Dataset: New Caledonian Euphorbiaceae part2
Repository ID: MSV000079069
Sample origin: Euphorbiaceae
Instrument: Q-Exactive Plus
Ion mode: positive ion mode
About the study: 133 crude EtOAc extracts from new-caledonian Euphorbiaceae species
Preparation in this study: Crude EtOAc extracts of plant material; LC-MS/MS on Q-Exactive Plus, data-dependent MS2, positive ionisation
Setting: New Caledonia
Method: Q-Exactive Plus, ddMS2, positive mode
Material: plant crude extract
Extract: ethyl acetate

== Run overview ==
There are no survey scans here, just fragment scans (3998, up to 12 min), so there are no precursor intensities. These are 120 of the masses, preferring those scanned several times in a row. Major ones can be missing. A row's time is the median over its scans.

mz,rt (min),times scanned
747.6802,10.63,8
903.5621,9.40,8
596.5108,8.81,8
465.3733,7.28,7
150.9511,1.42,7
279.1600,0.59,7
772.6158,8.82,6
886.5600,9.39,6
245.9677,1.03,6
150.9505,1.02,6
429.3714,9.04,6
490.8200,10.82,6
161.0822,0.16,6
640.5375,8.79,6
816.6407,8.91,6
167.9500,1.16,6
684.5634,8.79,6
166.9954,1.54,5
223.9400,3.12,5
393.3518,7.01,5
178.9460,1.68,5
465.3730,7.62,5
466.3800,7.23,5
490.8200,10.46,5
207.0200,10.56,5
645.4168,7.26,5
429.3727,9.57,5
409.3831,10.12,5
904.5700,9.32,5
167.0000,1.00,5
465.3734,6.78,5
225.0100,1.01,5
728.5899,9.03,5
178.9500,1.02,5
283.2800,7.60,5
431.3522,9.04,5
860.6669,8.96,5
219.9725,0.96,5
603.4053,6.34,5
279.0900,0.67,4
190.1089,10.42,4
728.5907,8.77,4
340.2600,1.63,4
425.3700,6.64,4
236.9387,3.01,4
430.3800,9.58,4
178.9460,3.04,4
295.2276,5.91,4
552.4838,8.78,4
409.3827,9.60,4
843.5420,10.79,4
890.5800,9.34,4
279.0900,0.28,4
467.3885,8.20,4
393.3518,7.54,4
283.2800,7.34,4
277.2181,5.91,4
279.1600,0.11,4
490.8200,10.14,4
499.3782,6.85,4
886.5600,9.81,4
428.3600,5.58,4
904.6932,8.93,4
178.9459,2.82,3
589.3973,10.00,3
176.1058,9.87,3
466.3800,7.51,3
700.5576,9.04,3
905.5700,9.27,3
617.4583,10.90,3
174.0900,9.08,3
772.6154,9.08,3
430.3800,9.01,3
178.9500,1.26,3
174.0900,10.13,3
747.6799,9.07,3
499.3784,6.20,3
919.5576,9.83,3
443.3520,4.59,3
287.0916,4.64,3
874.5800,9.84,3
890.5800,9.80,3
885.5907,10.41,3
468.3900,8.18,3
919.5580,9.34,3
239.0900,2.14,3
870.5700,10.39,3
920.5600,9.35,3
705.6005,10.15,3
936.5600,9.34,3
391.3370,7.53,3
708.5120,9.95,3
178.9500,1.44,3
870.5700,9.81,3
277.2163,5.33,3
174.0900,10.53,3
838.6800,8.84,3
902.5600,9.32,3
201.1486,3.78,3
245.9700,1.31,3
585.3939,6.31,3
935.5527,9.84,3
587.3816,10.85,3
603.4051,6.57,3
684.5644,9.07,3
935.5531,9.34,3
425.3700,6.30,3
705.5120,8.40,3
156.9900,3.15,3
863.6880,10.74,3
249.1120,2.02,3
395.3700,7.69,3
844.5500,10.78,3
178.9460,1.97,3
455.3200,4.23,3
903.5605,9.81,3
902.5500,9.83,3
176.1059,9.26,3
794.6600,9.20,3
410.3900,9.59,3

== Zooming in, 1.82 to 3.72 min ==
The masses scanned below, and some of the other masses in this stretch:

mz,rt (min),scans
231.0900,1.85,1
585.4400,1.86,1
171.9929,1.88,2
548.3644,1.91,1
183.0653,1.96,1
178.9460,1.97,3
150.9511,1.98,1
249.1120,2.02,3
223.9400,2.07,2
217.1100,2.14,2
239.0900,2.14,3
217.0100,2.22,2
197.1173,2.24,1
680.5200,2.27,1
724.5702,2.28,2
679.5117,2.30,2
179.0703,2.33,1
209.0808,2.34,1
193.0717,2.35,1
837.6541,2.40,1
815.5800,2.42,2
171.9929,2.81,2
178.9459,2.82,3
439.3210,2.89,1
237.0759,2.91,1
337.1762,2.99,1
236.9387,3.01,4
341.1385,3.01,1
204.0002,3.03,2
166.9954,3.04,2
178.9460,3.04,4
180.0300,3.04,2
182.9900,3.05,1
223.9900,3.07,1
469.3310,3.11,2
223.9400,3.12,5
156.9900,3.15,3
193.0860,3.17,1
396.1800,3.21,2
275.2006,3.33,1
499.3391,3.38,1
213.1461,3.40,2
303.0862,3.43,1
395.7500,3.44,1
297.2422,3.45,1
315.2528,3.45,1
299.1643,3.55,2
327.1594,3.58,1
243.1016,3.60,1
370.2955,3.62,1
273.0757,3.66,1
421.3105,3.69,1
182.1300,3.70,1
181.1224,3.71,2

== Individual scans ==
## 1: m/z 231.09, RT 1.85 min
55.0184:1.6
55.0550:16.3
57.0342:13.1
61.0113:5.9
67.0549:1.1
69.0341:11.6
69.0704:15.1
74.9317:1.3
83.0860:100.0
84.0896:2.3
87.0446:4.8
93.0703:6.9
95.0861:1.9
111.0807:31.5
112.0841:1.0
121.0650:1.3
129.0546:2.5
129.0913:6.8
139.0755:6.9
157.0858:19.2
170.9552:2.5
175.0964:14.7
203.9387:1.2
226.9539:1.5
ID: Small ions: 129.0913 C7H13O2+, 111.0807 C7H11O+, 93.0703 C7H9+, 83.0860 C6H11+, 69.0704 C5H9+, 69.0341 C4H5O+, 57.0342 C3H5O+, 55.0550 C4H7+.

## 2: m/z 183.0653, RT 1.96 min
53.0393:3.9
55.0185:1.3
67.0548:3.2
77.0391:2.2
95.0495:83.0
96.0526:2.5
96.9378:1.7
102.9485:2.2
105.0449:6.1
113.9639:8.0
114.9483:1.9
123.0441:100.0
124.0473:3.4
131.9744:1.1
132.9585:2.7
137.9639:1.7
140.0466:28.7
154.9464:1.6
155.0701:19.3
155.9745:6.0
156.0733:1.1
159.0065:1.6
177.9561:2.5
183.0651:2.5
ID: Putatively Syringaldehyde (C9H10O4, [M+H]+): COc1cc(C=O)cc(OC)c1O. Class: Phenols.
Peak assignments:
183.0651 = precursor
155.0701 = C8H11O3+ (loss of CO)
140.0466 = C7H8O3+•
123.0441 = C7H7O2+ (loss of C2H4O2)
95.0495 = C6H7O+ (loss of C3H4O3)
77.0391 = C6H5+ phenyl
67.0548 = C5H7+
55.0185 = C3H3O+
53.0393 = C4H5+

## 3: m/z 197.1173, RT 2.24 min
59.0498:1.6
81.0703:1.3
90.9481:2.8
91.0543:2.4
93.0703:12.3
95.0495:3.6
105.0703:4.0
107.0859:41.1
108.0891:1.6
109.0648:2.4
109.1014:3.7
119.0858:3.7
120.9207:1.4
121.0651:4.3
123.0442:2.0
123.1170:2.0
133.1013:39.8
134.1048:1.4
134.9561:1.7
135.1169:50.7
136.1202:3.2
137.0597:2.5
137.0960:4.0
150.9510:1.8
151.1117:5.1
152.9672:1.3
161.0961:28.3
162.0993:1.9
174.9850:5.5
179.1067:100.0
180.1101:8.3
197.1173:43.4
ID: [M+H]+, C11H16O3, CC1(C)CC(O)CC2(C)OC(=O)C=C12, Loliolide [level 2] Regioisomers cannot be ruled out by MS2. Compound class: Organoheterocyclic compounds > Benzofurans.
Peak assignments:
197.1173 = precursor
179.1067 = C11H15O2+ (loss of H2O)
161.0961 = C11H13O+ (loss of 2 H2O)
151.1117 = C10H15O+ (loss of CH2O2)
137.0960 = C9H13O+ (loss of C2H4O2)
137.0597 = C8H9O2+ (loss of C3H8O)
123.0442 = C7H7O2+ (loss of C4H10O)
121.0651 = C8H9O+ (loss of C3H8O2)
119.0858 = C9H11+ (loss of C2H6O3)
109.1014 = C8H13+ (loss of C3H4O3)
109.0648 = C7H9O+ (loss of C4H8O2)
107.0859 = C8H11+ (loss of C3H6O3)
105.0703 = C8H9+ (loss of C3H8O3)
95.0495 = C6H7O+
93.0703 = C7H9+
91.0543 = C7H7+
81.0703 = C6H9+

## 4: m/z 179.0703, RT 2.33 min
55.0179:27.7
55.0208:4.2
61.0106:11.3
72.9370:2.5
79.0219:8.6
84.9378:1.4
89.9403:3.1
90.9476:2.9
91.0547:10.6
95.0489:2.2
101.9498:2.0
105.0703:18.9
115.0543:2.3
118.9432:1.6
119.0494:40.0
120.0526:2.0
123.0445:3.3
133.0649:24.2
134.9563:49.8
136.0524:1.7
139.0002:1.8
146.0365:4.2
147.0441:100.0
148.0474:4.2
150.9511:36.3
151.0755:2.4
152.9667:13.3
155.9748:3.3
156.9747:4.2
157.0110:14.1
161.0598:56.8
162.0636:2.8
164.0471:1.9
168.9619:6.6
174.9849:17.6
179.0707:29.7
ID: Coniferyl aldehyde, C10H10O3, [M+H]+, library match (level 2). SMILES COc1cc(C=CC=O)ccc1O. (Benzenoids / Phenols).
Peak assignments:
179.0707 = precursor
161.0598 = C10H9O2+ (loss of H2O)
151.0755 = C9H11O2+ (loss of CO)
147.0441 = C9H7O2+ coumaroyl acylium
133.0649 = C9H9O+ (loss of CH2O2)
123.0445 = C7H7O2+ (loss of C3H4O)
119.0494 = C8H7O+ (loss of C2H4O2)
115.0543 = C9H7+ (loss of CH2O2 + H2O)
105.0703 = C8H9+ (loss of C2H2O3)
95.0489 = C6H7O+ (loss of C4H4O2)
91.0547 = C7H7+ benzyl/tropylium
55.0179 = C3H3O+

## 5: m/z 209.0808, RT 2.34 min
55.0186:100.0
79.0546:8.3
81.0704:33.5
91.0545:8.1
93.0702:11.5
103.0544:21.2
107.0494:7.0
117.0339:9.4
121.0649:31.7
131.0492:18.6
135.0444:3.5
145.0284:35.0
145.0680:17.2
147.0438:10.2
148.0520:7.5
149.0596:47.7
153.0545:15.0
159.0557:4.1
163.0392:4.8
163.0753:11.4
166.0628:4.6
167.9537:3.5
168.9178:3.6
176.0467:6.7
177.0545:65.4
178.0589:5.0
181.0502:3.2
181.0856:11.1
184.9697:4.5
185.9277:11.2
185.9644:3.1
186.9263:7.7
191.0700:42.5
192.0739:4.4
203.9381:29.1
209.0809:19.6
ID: Level 3: C11H12O4 | [M+H]+ | Sinapaldehyde or isomer | COc1cc(C=CC=O)cc(OC)c1O. Class: Phenols.
Peak assignments:
209.0809 = precursor
191.0700 = C11H11O3+ (loss of H2O)
177.0545 = C10H9O3+ (loss of CH4O)
153.0545 = C8H9O3+ (loss of C3H4O)
149.0596 = C9H9O2+ (loss of C2H4O2)
147.0438 = C9H7O2+ (loss of C2H6O2)
145.0284 = C9H5O2+
131.0492 = C9H7O+ (loss of C2H6O3)
121.0649 = C8H9O+ (loss of C3H4O3)
117.0339 = C8H5O+ (loss of C3H8O3)
107.0494 = C7H7O+
103.0544 = C8H7+
93.0702 = C7H9+
91.0545 = C7H7+
55.0186 = C3H3O+

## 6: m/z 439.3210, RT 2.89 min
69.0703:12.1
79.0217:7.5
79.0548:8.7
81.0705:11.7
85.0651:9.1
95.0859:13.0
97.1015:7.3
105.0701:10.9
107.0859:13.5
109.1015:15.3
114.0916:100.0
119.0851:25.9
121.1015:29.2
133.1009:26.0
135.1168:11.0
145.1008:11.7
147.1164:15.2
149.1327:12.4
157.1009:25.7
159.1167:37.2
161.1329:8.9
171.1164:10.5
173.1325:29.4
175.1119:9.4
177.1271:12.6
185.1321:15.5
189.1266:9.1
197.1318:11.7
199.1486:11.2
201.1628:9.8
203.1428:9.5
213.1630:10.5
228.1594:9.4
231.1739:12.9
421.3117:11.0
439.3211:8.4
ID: Small ions: 171.1164 C13H15+, 157.1009 C12H13+, 119.0851 C9H11+, 114.0916 C6H12NO+, 109.1015 C8H13+, 107.0859 C8H11+, 105.0701 C8H9+, 97.1015 C7H13+, 95.0859 C7H11+, 85.0651 C5H9O+, 81.0705 C6H9+, 79.0548 C6H7+, 69.0703 C5H9+.

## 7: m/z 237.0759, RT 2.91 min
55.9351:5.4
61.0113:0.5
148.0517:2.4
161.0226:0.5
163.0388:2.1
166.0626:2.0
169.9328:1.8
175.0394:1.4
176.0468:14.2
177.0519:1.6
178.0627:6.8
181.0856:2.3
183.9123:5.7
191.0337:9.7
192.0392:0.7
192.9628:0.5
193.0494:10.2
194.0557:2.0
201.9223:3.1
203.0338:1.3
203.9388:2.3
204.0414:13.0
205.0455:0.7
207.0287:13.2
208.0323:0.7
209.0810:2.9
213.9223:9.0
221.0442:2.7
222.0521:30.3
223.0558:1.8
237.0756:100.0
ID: Neutral formula C12H12O5 ([M+H]+); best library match 6,7,8-trimethoxychromen-2-one, SMILES COc1cc2ccc(=O)oc2c(OC)c1OC. (Coumarins and derivatives).
Peak assignments:
237.0756 = precursor
222.0521 = C11H10O5+•
221.0442 = C11H9O5+ (loss of CH4)
209.0810 = C11H13O4+ (loss of CO)
207.0287 = C10H7O5+ (loss of C2H6)
204.0414 = C11H8O4+•
203.0338 = C11H7O4+
193.0494 = C10H9O4+ (loss of C2H4O)
191.0337 = C10H7O4+ (loss of C2H6O)
181.0856 = C10H13O3+ (loss of C2O2)
178.0627 = C10H10O3+•
176.0468 = C10H8O3+•
175.0394 = C10H7O3+ (loss of C2H6O2)
163.0388 = C9H7O3+ (loss of C3H6O2)

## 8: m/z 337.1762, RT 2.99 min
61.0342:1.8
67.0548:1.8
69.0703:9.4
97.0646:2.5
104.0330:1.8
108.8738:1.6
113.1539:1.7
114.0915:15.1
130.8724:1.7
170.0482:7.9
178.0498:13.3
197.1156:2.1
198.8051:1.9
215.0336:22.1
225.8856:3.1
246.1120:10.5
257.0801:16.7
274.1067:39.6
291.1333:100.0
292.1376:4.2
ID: Small ions: 69.0703 C5H9+.

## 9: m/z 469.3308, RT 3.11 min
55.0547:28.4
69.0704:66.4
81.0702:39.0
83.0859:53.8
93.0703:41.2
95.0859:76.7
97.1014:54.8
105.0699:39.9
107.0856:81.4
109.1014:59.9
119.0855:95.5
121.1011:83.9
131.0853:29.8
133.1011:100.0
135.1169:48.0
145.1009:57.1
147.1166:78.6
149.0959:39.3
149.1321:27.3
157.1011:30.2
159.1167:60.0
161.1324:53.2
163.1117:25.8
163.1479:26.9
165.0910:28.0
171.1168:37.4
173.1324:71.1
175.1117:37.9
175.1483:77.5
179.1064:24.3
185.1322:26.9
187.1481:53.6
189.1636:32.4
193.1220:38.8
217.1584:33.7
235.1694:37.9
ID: [M+H]+ of C30H44O4; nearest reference CC1(C(=O)O)CCC2(C)CCC3(C)C(=C2C1)CC(=O)C1C2(C)CCC(=O)C(C)(C)C2CCC13C, or a close isomer.
Peak assignments:
217.1584 = C15H21O+
189.1636 = C14H21+
175.1117 = C12H15O+
171.1168 = C13H15+
163.1117 = C11H15O+
157.1011 = C12H13+
149.0959 = C10H13O+
131.0853 = C10H11+
119.0855 = C9H11+
109.1014 = C8H13+
107.0856 = C8H11+
105.0699 = C8H9+
95.0859 = C7H11+
93.0703 = C7H9+
81.0702 = C6H9+
69.0704 = C5H9+

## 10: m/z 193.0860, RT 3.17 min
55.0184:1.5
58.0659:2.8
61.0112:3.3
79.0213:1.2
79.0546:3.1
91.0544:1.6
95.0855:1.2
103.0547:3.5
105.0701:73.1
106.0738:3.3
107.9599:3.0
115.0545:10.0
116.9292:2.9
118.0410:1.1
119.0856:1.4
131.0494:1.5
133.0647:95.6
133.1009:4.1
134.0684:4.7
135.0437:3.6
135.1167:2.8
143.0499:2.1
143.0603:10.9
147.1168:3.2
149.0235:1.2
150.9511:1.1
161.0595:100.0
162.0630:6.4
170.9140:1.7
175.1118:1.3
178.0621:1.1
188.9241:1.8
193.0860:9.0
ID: Putatively Sinapyl alcohol (C11H14O4, [M+H-H2O]+): COc1cc(C=CCO)cc(OC)c1O No standard was run, so an isomer is possible. (Benzenoids > Phenols).
Peak assignments:
193.0860 = precursor
161.0595 = C10H9O2+ (loss of CH4O)
143.0499 = C10H7O+
135.0437 = C8H7O2+ (loss of C3H6O)
133.0647 = C9H9O+ (loss of C2H4O2)
131.0494 = C9H7O+ (loss of C2H6O2)
119.0856 = C9H11+ (loss of C2H2O3)
115.0545 = C9H7+ (loss of C2H6O3)
105.0701 = C8H9+ (loss of C3H4O3)
103.0547 = C8H7+ (loss of C3H6O3)
91.0544 = C7H7+ benzyl/tropylium
79.0546 = C6H7+
55.0184 = C3H3O+

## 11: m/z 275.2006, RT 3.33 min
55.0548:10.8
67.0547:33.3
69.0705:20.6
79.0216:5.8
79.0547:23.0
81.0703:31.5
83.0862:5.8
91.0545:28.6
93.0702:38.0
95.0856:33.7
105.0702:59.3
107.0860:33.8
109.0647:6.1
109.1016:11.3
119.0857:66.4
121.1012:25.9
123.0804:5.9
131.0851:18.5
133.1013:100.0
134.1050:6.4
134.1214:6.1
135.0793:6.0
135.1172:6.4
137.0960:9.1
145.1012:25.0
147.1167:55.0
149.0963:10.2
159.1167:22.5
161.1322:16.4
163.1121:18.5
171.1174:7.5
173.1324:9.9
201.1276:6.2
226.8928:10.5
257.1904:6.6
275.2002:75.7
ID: C18H28O3, seen as [M+H-H2O]+: FA 18:4;O. Class: fatty acid.
Peak assignments:
275.2002 = precursor
257.1904 = C18H25O+ (loss of H2O)
171.1174 = C13H15+
163.1121 = C11H15O+
149.0963 = C10H13O+
137.0960 = C9H13O+
131.0851 = C10H11+
123.0804 = C8H11O+
119.0857 = C9H11+
109.1016 = C8H13+
109.0647 = C7H9O+
107.0860 = C8H11+
105.0702 = C8H9+
95.0856 = C7H11+
93.0702 = C7H9+
91.0545 = C7H7+
83.0862 = C6H11+
81.0703 = C6H9+
79.0547 = C6H7+
69.0705 = C5H9+
67.0547 = C5H7+
55.0548 = C4H7+

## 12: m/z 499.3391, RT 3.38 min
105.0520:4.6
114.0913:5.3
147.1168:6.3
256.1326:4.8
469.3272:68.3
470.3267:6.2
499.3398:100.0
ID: No annotation.

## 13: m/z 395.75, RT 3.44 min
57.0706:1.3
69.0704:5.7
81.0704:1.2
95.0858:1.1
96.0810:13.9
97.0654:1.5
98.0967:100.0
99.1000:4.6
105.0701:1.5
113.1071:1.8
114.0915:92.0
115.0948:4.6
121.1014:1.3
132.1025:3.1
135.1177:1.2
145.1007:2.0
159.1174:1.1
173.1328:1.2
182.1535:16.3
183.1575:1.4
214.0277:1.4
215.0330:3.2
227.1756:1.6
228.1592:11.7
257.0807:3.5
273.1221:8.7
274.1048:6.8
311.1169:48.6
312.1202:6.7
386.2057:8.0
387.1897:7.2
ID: Small ions: 98.0967 C6H12N+, 96.0810 C6H10N+, 69.0704 C5H9+.

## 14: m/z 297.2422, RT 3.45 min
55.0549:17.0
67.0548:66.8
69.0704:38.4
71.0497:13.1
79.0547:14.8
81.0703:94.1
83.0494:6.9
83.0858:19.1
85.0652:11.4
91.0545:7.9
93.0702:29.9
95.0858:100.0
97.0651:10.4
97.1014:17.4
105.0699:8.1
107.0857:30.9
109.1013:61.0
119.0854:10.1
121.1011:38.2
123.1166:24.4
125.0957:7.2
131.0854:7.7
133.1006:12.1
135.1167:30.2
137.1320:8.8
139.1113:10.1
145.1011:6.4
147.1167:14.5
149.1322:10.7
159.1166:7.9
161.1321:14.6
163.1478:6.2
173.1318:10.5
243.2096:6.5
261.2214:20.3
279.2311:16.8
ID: FA 18:2;O, C18H32O3, [M+H]+ (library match). Compound class: fatty acid.
Peak assignments:
279.2311 = C18H31O2+ (loss of H2O)
261.2214 = C18H29O+ (loss of 2 H2O)
139.1113 = C9H15O+
137.1320 = C10H17+
131.0854 = C10H11+
125.0957 = C8H13O+
119.0854 = C9H11+
109.1013 = C8H13+
107.0857 = C8H11+
105.0699 = C8H9+
97.1014 = C7H13+
97.0651 = C6H9O+
95.0858 = C7H11+
93.0702 = C7H9+
91.0545 = C7H7+
85.0652 = C5H9O+
83.0858 = C6H11+
83.0494 = C5H7O+
81.0703 = C6H9+
79.0547 = C6H7+
71.0497 = C4H7O+
69.0704 = C5H9+
67.0548 = C5H7+
55.0549 = C4H7+

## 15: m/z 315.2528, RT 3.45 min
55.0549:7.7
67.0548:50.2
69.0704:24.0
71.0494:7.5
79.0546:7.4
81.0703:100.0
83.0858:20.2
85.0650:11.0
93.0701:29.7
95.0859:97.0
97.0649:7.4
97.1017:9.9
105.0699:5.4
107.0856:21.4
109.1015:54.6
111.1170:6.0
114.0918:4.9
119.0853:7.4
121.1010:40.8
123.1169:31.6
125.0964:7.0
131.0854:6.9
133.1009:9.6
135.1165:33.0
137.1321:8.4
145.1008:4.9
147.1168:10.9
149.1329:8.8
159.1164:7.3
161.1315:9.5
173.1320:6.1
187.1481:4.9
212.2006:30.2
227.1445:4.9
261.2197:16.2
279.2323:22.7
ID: FA 18:1;O2, C18H34O4, [M+H]+ (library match). Only the carbons, unsaturation and extra oxygens of the chain are known. (fatty acid).
Peak assignments:
279.2323 = C18H31O2+ (loss of 2 H2O)
137.1321 = C10H17+
131.0854 = C10H11+
125.0964 = C8H13O+
119.0853 = C9H11+
109.1015 = C8H13+
107.0856 = C8H11+
105.0699 = C8H9+
97.1017 = C7H13+
97.0649 = C6H9O+
95.0859 = C7H11+
93.0701 = C7H9+
85.0650 = C5H9O+
83.0858 = C6H11+
81.0703 = C6H9+
79.0546 = C6H7+
71.0494 = C4H7O+
69.0704 = C5H9+
67.0548 = C5H7+
55.0549 = C4H7+

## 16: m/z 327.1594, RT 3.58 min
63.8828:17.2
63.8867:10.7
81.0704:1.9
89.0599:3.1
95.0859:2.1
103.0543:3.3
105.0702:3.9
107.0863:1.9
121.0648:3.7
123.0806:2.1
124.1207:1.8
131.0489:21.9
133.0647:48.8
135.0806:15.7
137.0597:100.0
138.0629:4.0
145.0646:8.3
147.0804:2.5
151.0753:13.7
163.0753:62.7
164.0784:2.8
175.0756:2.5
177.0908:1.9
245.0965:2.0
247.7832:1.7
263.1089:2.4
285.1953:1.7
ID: Putatively Secoisolariciresinol (C20H26O6, [M+H-2H2O]+): COc1cc(CC(CO)C(CO)Cc2ccc(O)c(OC)c2)ccc1O Isomers are not excluded. Belongs to Lignans, neolignans and related compounds / Dibenzylbutane lignans.
Peak assignments:
245.0965 = C18H13O+
177.0908 = C11H13O2+
175.0756 = C11H11O2+
163.0753 = C10H11O2+
151.0753 = C9H11O2+
147.0804 = C10H11O+
145.0646 = C10H9O+
137.0597 = C8H9O2+
135.0806 = C9H11O+
133.0647 = C9H9O+
131.0489 = C9H7O+
123.0806 = C8H11O+
121.0648 = C8H9O+
105.0702 = C8H9+
103.0543 = C8H7+

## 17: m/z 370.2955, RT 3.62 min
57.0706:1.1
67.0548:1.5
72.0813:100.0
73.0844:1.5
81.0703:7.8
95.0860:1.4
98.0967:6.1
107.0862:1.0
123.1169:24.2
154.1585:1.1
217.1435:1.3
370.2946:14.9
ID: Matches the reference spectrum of Methyl 1,2,2,6,6-pentamethyl-4-piperidinyl sebacate. Formula C21H39NO4, ion [M+H]+, structure COC(=O)CCCCCCCCC(=O)OC1CC(C)(C)N(C)C(C)(C)C1.
Peak assignments:
370.2946 = precursor
154.1585 = C10H20N+
98.0967 = C6H12N+
95.0860 = C7H11+
81.0703 = C6H9+
72.0813 = C4H10N+
67.0548 = C5H7+
57.0706 = C4H9+

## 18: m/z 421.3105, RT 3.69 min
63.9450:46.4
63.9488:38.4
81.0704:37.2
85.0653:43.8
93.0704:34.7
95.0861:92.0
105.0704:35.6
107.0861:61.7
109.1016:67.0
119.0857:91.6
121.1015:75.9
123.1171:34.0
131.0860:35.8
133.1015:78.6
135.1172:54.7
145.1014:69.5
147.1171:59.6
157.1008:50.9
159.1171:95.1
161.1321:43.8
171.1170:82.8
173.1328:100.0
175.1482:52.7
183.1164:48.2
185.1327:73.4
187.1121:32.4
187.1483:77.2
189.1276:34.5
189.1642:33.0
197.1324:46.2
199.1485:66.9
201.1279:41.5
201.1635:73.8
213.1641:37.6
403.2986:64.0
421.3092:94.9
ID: Small ions: 171.1170 C13H15+, 157.1008 C12H13+, 131.0860 C10H11+, 119.0857 C9H11+, 109.1016 C8H13+, 107.0861 C8H11+, 105.0704 C8H9+, 95.0861 C7H11+, 93.0704 C7H9+, 85.0653 C5H9O+, 81.0704 C6H9+.

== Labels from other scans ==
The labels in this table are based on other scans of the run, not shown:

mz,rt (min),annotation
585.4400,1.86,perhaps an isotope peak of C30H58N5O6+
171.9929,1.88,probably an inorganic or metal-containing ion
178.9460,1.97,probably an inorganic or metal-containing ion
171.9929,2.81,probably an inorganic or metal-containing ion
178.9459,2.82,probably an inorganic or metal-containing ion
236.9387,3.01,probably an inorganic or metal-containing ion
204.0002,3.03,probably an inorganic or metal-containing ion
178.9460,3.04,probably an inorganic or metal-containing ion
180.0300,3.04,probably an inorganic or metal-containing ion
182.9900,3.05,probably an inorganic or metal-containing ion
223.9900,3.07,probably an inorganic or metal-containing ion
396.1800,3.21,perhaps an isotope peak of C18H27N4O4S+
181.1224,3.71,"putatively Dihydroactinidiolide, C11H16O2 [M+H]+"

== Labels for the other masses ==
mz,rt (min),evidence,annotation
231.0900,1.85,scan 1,no label
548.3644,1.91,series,"probably a PEG-type polymer or detergent, one of a series 44.026 Da apart in neutral mass"
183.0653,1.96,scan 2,"putatively Syringaldehyde, C9H10O4 [M+H]+"
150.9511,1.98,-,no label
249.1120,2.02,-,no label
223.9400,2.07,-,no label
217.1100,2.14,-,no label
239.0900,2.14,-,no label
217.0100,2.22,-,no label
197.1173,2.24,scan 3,"putatively Loliolide, C11H16O3 [M+H]+"
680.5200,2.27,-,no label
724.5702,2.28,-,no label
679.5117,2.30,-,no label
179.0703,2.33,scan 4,"putatively Coniferyl aldehyde, C10H10O3 [M+H]+"
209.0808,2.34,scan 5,"tentatively Sinapaldehyde or an isomer, C11H12O4 [M+H]+"
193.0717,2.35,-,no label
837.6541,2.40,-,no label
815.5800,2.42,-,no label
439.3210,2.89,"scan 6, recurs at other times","no label (perhaps background, or a peak's tail)"
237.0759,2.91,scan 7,"putatively 6,7,8-trimethoxychromen-2-one, C12H12O5 [M+H]+"
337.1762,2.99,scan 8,no label
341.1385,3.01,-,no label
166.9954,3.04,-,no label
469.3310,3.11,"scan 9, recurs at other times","tentatively CC1(C(=O)O)CCC2(C)CCC3(C)C(=C2C1)CC(=O)C1C2(C)CCC(=O)C(C)(C)C2CCC13C or an isomer, C30H44O4 [M+H]+ (perhaps background, or a peak's tail)"
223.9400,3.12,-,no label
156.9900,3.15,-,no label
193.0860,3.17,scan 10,"putatively Sinapyl alcohol, C11H14O4 [M+H-H2O]+"
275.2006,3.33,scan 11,"putatively FA 18:4;O, C18H28O3 [M+H-H2O]+"
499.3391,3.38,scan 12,no label
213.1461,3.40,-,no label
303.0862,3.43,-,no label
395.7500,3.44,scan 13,no label
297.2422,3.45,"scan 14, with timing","putatively FA 18:2;O, C18H32O3 [M+H]+, though it may just be [M+H-H2O]+ of the molecule that gives 315.2528 (putatively FA 18:1;O2)"
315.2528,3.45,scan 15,"putatively FA 18:1;O2, C18H34O4 [M+H]+"
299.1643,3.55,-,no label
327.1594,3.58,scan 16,"putatively Secoisolariciresinol, C20H26O6 [M+H-2H2O]+"
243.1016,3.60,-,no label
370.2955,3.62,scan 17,"putatively Methyl 1,2,2,6,6-pentamethyl-4-piperidinyl sebacate, C21H39NO4 [M+H]+, usually a lab contaminant"
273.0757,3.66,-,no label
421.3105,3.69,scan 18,no label
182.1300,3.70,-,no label